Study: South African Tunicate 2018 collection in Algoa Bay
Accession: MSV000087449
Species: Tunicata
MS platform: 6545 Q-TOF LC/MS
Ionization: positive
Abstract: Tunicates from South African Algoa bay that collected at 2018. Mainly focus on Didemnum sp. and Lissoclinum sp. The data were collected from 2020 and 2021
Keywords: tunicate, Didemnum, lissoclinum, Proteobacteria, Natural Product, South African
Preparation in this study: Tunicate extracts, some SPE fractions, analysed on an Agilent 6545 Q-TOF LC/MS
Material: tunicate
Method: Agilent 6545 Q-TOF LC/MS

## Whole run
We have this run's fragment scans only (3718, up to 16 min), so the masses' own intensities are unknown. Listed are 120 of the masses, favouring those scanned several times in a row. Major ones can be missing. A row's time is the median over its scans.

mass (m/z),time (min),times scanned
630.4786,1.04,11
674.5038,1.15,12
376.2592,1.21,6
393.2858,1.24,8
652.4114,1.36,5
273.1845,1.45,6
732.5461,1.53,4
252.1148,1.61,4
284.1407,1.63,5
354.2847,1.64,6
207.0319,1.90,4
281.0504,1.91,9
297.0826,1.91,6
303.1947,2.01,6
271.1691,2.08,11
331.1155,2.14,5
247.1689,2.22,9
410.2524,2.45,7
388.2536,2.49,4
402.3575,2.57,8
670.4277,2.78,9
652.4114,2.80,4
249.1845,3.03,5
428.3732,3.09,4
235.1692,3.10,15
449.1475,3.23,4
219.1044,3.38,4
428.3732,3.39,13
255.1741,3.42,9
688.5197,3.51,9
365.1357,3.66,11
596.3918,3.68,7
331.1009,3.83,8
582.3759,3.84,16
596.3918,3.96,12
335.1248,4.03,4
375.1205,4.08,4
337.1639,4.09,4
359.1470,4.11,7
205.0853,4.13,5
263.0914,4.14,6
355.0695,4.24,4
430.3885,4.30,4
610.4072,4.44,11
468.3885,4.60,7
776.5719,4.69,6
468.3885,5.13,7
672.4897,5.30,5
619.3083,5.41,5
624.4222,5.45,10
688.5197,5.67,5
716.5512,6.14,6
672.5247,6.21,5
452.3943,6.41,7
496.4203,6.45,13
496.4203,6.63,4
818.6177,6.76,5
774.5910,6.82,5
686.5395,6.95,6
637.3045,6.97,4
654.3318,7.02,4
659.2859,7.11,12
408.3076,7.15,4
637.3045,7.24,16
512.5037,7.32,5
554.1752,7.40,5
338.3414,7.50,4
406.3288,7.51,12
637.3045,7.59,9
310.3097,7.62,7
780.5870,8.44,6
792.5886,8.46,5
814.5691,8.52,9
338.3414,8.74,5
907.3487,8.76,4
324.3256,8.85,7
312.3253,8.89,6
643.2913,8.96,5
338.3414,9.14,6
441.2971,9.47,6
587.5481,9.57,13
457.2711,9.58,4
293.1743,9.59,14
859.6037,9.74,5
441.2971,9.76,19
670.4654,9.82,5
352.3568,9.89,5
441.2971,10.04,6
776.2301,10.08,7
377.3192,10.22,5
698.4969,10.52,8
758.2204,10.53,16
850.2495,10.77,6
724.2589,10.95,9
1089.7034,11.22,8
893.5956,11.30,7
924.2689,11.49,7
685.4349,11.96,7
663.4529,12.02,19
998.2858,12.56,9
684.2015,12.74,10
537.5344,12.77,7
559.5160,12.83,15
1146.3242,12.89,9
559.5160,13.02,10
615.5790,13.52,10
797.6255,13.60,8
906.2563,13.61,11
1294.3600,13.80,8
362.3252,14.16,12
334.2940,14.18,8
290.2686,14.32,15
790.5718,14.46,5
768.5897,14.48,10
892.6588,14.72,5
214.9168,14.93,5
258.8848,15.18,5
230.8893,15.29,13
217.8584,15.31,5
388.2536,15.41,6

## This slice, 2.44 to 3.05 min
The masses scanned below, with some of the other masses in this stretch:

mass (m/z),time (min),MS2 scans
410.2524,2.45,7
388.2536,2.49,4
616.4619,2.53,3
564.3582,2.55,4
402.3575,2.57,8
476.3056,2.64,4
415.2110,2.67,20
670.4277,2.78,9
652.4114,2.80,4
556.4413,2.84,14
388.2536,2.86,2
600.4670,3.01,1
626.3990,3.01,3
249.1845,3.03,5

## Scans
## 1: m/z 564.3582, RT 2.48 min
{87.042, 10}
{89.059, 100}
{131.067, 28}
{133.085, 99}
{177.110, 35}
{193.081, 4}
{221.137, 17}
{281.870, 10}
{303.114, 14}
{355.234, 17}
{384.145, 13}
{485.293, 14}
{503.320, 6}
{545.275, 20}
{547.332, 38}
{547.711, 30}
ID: [M+NH4]+ of C24H50O13; best candidate, uncertain: dodecaethylene glycol, OCCOCCOCCOCCOCCOCCOCCOCCOCCOCCOCCOCCO. This scan alone may not settle the call.
Fragment ions:
- m/z 89.059 C4H9O2+
- m/z 133.085 C6H13O3+
- m/z 355.234 C16H35O8+
- m/z 485.293 C22H45O11+
- m/z 547.332 C24H51O13+ loss of NH3
Chance of each structure for C24H50O13 [M+NH4]+:
- 70% dodecaethylene glycol, OCCOCCOCCOCCOCCOCCOCCOCCOCCOCCOCCOCCO
- 5% OCCOCCOCCOCCOCCOCCCCOCCOCCOCCOCCOCCOO
- 3% COC(COCCOCCOCCOCCOCCOCCOCCOCCOCCOCCO)OC
- 22% not listed

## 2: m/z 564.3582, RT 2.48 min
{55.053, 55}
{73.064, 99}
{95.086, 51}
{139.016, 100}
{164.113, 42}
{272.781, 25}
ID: Ion formula probably C24H54NO13+. This scan alone may not settle the call.

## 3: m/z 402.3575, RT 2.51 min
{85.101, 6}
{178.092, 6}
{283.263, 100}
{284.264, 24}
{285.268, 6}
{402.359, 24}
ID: [M]+ of C23H48NO4; a weak lead is 2-hexadecanoyloxyethyl-bis(2-hydroxyethyl)-methylazanium, CCCCCCCCCCCCCCCC(=O)OCC[N+](C)(CCO)CCO or something close to it.
Fragment ions:
- m/z 85.101 C6H13+
- m/z 283.263 C18H35O2+
- m/z 402.359 C23H48NO4+ precursor

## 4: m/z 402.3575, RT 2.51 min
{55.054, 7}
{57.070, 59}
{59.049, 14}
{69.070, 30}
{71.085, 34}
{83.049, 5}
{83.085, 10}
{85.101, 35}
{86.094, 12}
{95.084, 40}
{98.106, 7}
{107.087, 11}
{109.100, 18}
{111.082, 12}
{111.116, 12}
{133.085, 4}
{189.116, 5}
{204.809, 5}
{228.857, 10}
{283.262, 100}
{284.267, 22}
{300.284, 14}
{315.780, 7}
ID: Ion formula C23H48NO4+; adduct and structure open.
Fragment ions:
- m/z 55.054 C4H7+
- m/z 57.070 C4H9+
- m/z 59.049 C3H7O+
- m/z 69.070 C5H9+
- m/z 71.085 C5H11+
- m/z 83.049 C5H7O+
- m/z 83.085 C6H11+
- m/z 85.101 C6H13+
- m/z 111.116 C8H15+
- m/z 283.262 C18H35O2+

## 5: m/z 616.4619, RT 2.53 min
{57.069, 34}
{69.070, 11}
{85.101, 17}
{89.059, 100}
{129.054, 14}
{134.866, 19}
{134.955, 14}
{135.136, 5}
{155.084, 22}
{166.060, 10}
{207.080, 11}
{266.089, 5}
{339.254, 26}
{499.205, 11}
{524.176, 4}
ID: C30H66NO11+; most likely C30H62O11 as [M+NH4]+. No structure assigned.
Fragment ions:
- m/z 57.069 C4H9+
- m/z 69.070 C5H9+
- m/z 85.101 C6H13+
- m/z 89.059 C4H9O2+
- m/z 129.054 C6H9O3+
- m/z 207.080 C15H11O+
Chance of each structure for C30H62O11 [M+NH4]+:
- 46% CCCCCCCCCCOCCOCCOCCOCCOCCOCCOCCOCCOCCOCCO
- 12% CCCCCCCCCCCCOOCCOCCOCCOCCOCCOCCOCCOCCOCCO
- 7% CCCCCCOCCOCCOCCOCCOCCOCCOCCOCCOCCOCCOCCCC
- 35% not listed

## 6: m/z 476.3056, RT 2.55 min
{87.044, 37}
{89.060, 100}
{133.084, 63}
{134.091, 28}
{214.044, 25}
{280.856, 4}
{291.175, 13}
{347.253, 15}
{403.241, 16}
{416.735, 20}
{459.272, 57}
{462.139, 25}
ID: [M+NH4]+ of C20H42O11, probably decaethylene glycol, OCCOCCOCCOCCOCCOCCOCCOCCOCCOCCO.

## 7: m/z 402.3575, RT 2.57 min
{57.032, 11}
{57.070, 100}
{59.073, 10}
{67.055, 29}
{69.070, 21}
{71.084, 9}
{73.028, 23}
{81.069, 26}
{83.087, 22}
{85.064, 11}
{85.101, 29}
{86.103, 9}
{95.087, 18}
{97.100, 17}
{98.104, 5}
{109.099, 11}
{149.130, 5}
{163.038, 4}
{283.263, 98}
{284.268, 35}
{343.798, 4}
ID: Ion formula probably C23H48NO4+. This scan alone may not settle the call.
Fragment ions:
- m/z 57.070 C4H9+
- m/z 69.070 C5H9+
- m/z 73.028 C3H5O2+
- m/z 81.069 C6H9+
- m/z 85.064 C5H9O+
- m/z 85.101 C6H13+
- m/z 283.263 C18H35O2+

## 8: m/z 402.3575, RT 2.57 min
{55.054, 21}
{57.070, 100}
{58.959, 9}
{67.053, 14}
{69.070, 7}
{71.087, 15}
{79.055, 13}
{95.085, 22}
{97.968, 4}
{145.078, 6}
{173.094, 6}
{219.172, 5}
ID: Ion formula C23H48NO4+; adduct and structure open. This scan alone may not settle the call.
Fragment ions:
- m/z 55.054 C4H7+
- m/z 57.070 C4H9+
- m/z 67.053 C5H7+
- m/z 69.070 C5H9+
- m/z 79.055 C6H7+
- m/z 95.085 C7H11+
Chance of each structure for C23H48NO4 [M]+:
- 33% 2-hexadecanoyloxyethyl-bis(2-hydroxyethyl)-methylazanium, CCCCCCCCCCCCCCCC(=O)OCC[N+](C)(CCO)CCO
- 67% not listed

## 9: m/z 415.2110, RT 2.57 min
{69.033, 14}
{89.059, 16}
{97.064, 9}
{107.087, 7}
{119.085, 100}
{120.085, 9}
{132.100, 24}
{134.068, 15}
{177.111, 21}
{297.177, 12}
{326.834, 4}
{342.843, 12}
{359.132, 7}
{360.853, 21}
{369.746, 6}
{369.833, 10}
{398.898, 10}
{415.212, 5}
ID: Ion formula probably C24H31O6+.
Fragment ions:
- m/z 69.033 C4H5O+
- m/z 119.085 C9H11+
- m/z 415.212 C24H31O6+ precursor
Chance of each structure for C24H30O6 [M+H]+:
- 14% Austinoneol, C=C1C2(C)CC3=C(C)C4(C=CC(=O)OC4(C)C)CCC3(C)C1(C(=O)OC)C(=O)C2O
- 86% not listed

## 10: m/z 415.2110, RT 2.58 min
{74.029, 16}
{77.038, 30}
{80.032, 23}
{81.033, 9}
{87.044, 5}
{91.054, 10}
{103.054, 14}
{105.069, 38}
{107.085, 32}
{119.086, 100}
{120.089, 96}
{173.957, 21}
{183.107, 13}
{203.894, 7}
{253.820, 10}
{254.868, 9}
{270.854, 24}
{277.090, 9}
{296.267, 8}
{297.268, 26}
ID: Ion formula C24H31O6+; adduct and structure open.
Fragment ions:
- m/z 77.038 C6H5+
- m/z 87.044 C4H7O2+
- m/z 91.054 C7H7+
- m/z 103.054 C8H7+
- m/z 105.069 C8H9+
- m/z 107.085 C8H11+
- m/z 119.086 C9H11+

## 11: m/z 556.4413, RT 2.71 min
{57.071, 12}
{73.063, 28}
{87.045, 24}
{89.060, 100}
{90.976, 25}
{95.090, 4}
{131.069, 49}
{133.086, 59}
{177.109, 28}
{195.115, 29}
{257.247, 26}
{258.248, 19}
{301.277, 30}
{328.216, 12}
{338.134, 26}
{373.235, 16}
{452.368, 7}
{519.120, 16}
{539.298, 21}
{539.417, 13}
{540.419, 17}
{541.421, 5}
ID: Ion formula C28H62NO9+; adduct and structure open.
Fragment ions:
- m/z 87.045 C4H7O2+
- m/z 89.060 C4H9O2+
- m/z 131.069 C6H11O3+
- m/z 133.086 C6H13O3+
- m/z 257.247 C16H33O2+
- m/z 301.277 C21H35N+•
- m/z 539.417 C28H59O9+ loss of NH3

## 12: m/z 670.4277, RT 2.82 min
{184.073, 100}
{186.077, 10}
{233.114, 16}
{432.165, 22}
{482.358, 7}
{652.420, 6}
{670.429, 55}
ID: Candidate ion formulas, none certain: C37H61NNaO8+ 0.22. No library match.

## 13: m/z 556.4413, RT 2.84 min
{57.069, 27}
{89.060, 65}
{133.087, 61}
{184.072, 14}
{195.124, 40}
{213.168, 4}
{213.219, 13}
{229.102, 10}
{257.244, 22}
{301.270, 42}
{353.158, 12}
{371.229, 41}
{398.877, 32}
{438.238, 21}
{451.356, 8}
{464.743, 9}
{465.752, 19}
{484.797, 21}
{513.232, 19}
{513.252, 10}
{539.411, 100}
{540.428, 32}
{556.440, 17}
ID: Ion formula C28H62NO9+; adduct and structure open.

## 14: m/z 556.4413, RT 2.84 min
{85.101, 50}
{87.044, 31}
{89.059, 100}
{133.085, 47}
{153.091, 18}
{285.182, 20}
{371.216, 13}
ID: [M+NH4]+ of C28H58O9; a weak lead is Octaethylene glycol monododecyl ether, CCCCCCCCCCCCOCCOCCOCCOCCOCCOCCOCCOCCO or something close to it.
Fragment ions:
- m/z 85.101 C6H13+
- m/z 87.044 C4H7O2+
- m/z 89.059 C4H9O2+
- m/z 133.085 C6H13O3+
- m/z 153.091 C9H13O2+

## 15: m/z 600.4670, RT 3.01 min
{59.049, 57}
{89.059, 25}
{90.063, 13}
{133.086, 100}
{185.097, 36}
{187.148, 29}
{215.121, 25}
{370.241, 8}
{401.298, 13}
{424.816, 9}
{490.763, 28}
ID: [M+NH4]+ of C30H62O10: Polidocanol, CCCCCCCCCCCCOCCOCCOCCOCCOCCOCCOCCOCCOCCO, or an isomer much like it. Class: Organooxygen compounds.
Fragment ions:
- m/z 59.049 C3H7O+
- m/z 89.059 C4H9O2+
- m/z 133.086 C6H13O3+
- m/z 185.097 C13H13O+
- m/z 187.148 C14H19+
Chance of each structure for C30H62O10 [M+NH4]+:
- 44% Polidocanol, CCCCCCCCCCCCOCCOCCOCCOCCOCCOCCOCCOCCOCCO
- 4% CCCCCCCCOCCOCCOCCOCCOCCOCCOCCOCCOCCOCCCC
- 4% CCCCCCOCCOCCOCCOCCOCCOCCOCCOCCOCCOCCCCCC
- 4% CCCCCCCOCCOCCOCCOCCOCCOCCOCCOCCOCCOCCCCC
- 44% not listed

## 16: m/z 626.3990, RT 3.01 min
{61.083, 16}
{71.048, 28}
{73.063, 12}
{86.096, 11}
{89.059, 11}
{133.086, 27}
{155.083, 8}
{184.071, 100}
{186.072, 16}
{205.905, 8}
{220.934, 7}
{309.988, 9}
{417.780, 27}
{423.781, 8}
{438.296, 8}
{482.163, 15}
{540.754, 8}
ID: By mass alone: 133.086 C6H13O3+, 89.059 C4H9O2+, 86.096 C5H12N+. No formula scored well. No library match.

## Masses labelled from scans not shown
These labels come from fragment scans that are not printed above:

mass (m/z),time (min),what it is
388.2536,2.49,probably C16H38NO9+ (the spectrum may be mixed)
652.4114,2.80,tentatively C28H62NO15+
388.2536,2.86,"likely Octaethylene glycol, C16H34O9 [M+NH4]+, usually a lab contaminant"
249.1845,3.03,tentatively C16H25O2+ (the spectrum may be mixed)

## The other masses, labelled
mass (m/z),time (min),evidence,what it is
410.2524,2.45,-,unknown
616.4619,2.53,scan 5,probably C30H62O11 [M+NH4]+
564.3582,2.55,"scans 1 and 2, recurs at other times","tentatively dodecaethylene glycol, C24H50O13 [M+NH4]+, usually a lab contaminant (perhaps background, or a peak's tail)"
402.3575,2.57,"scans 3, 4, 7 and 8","tentatively 2-hexadecanoyloxyethyl-bis(2-hydroxyethyl)-methylazanium or an isomer, C23H48NO4 [M]+, usually a lab contaminant"
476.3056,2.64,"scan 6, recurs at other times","likely decaethylene glycol, C20H42O11 [M+NH4]+, usually a lab contaminant (perhaps background, or a peak's tail)"
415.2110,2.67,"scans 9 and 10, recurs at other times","tentatively C24H31O6+ (perhaps background, or a peak's tail)"
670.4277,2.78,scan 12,unknown
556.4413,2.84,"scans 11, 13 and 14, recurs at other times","tentatively Octaethylene glycol monododecyl ether or an isomer, C28H58O9 [M+NH4]+, usually a lab contaminant (perhaps background, or a peak's tail)"
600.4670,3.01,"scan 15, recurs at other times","Polidocanol or an isomer, C30H62O10 [M+NH4]+, usually a lab contaminant (perhaps background, or a peak's tail)"
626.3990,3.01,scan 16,unknown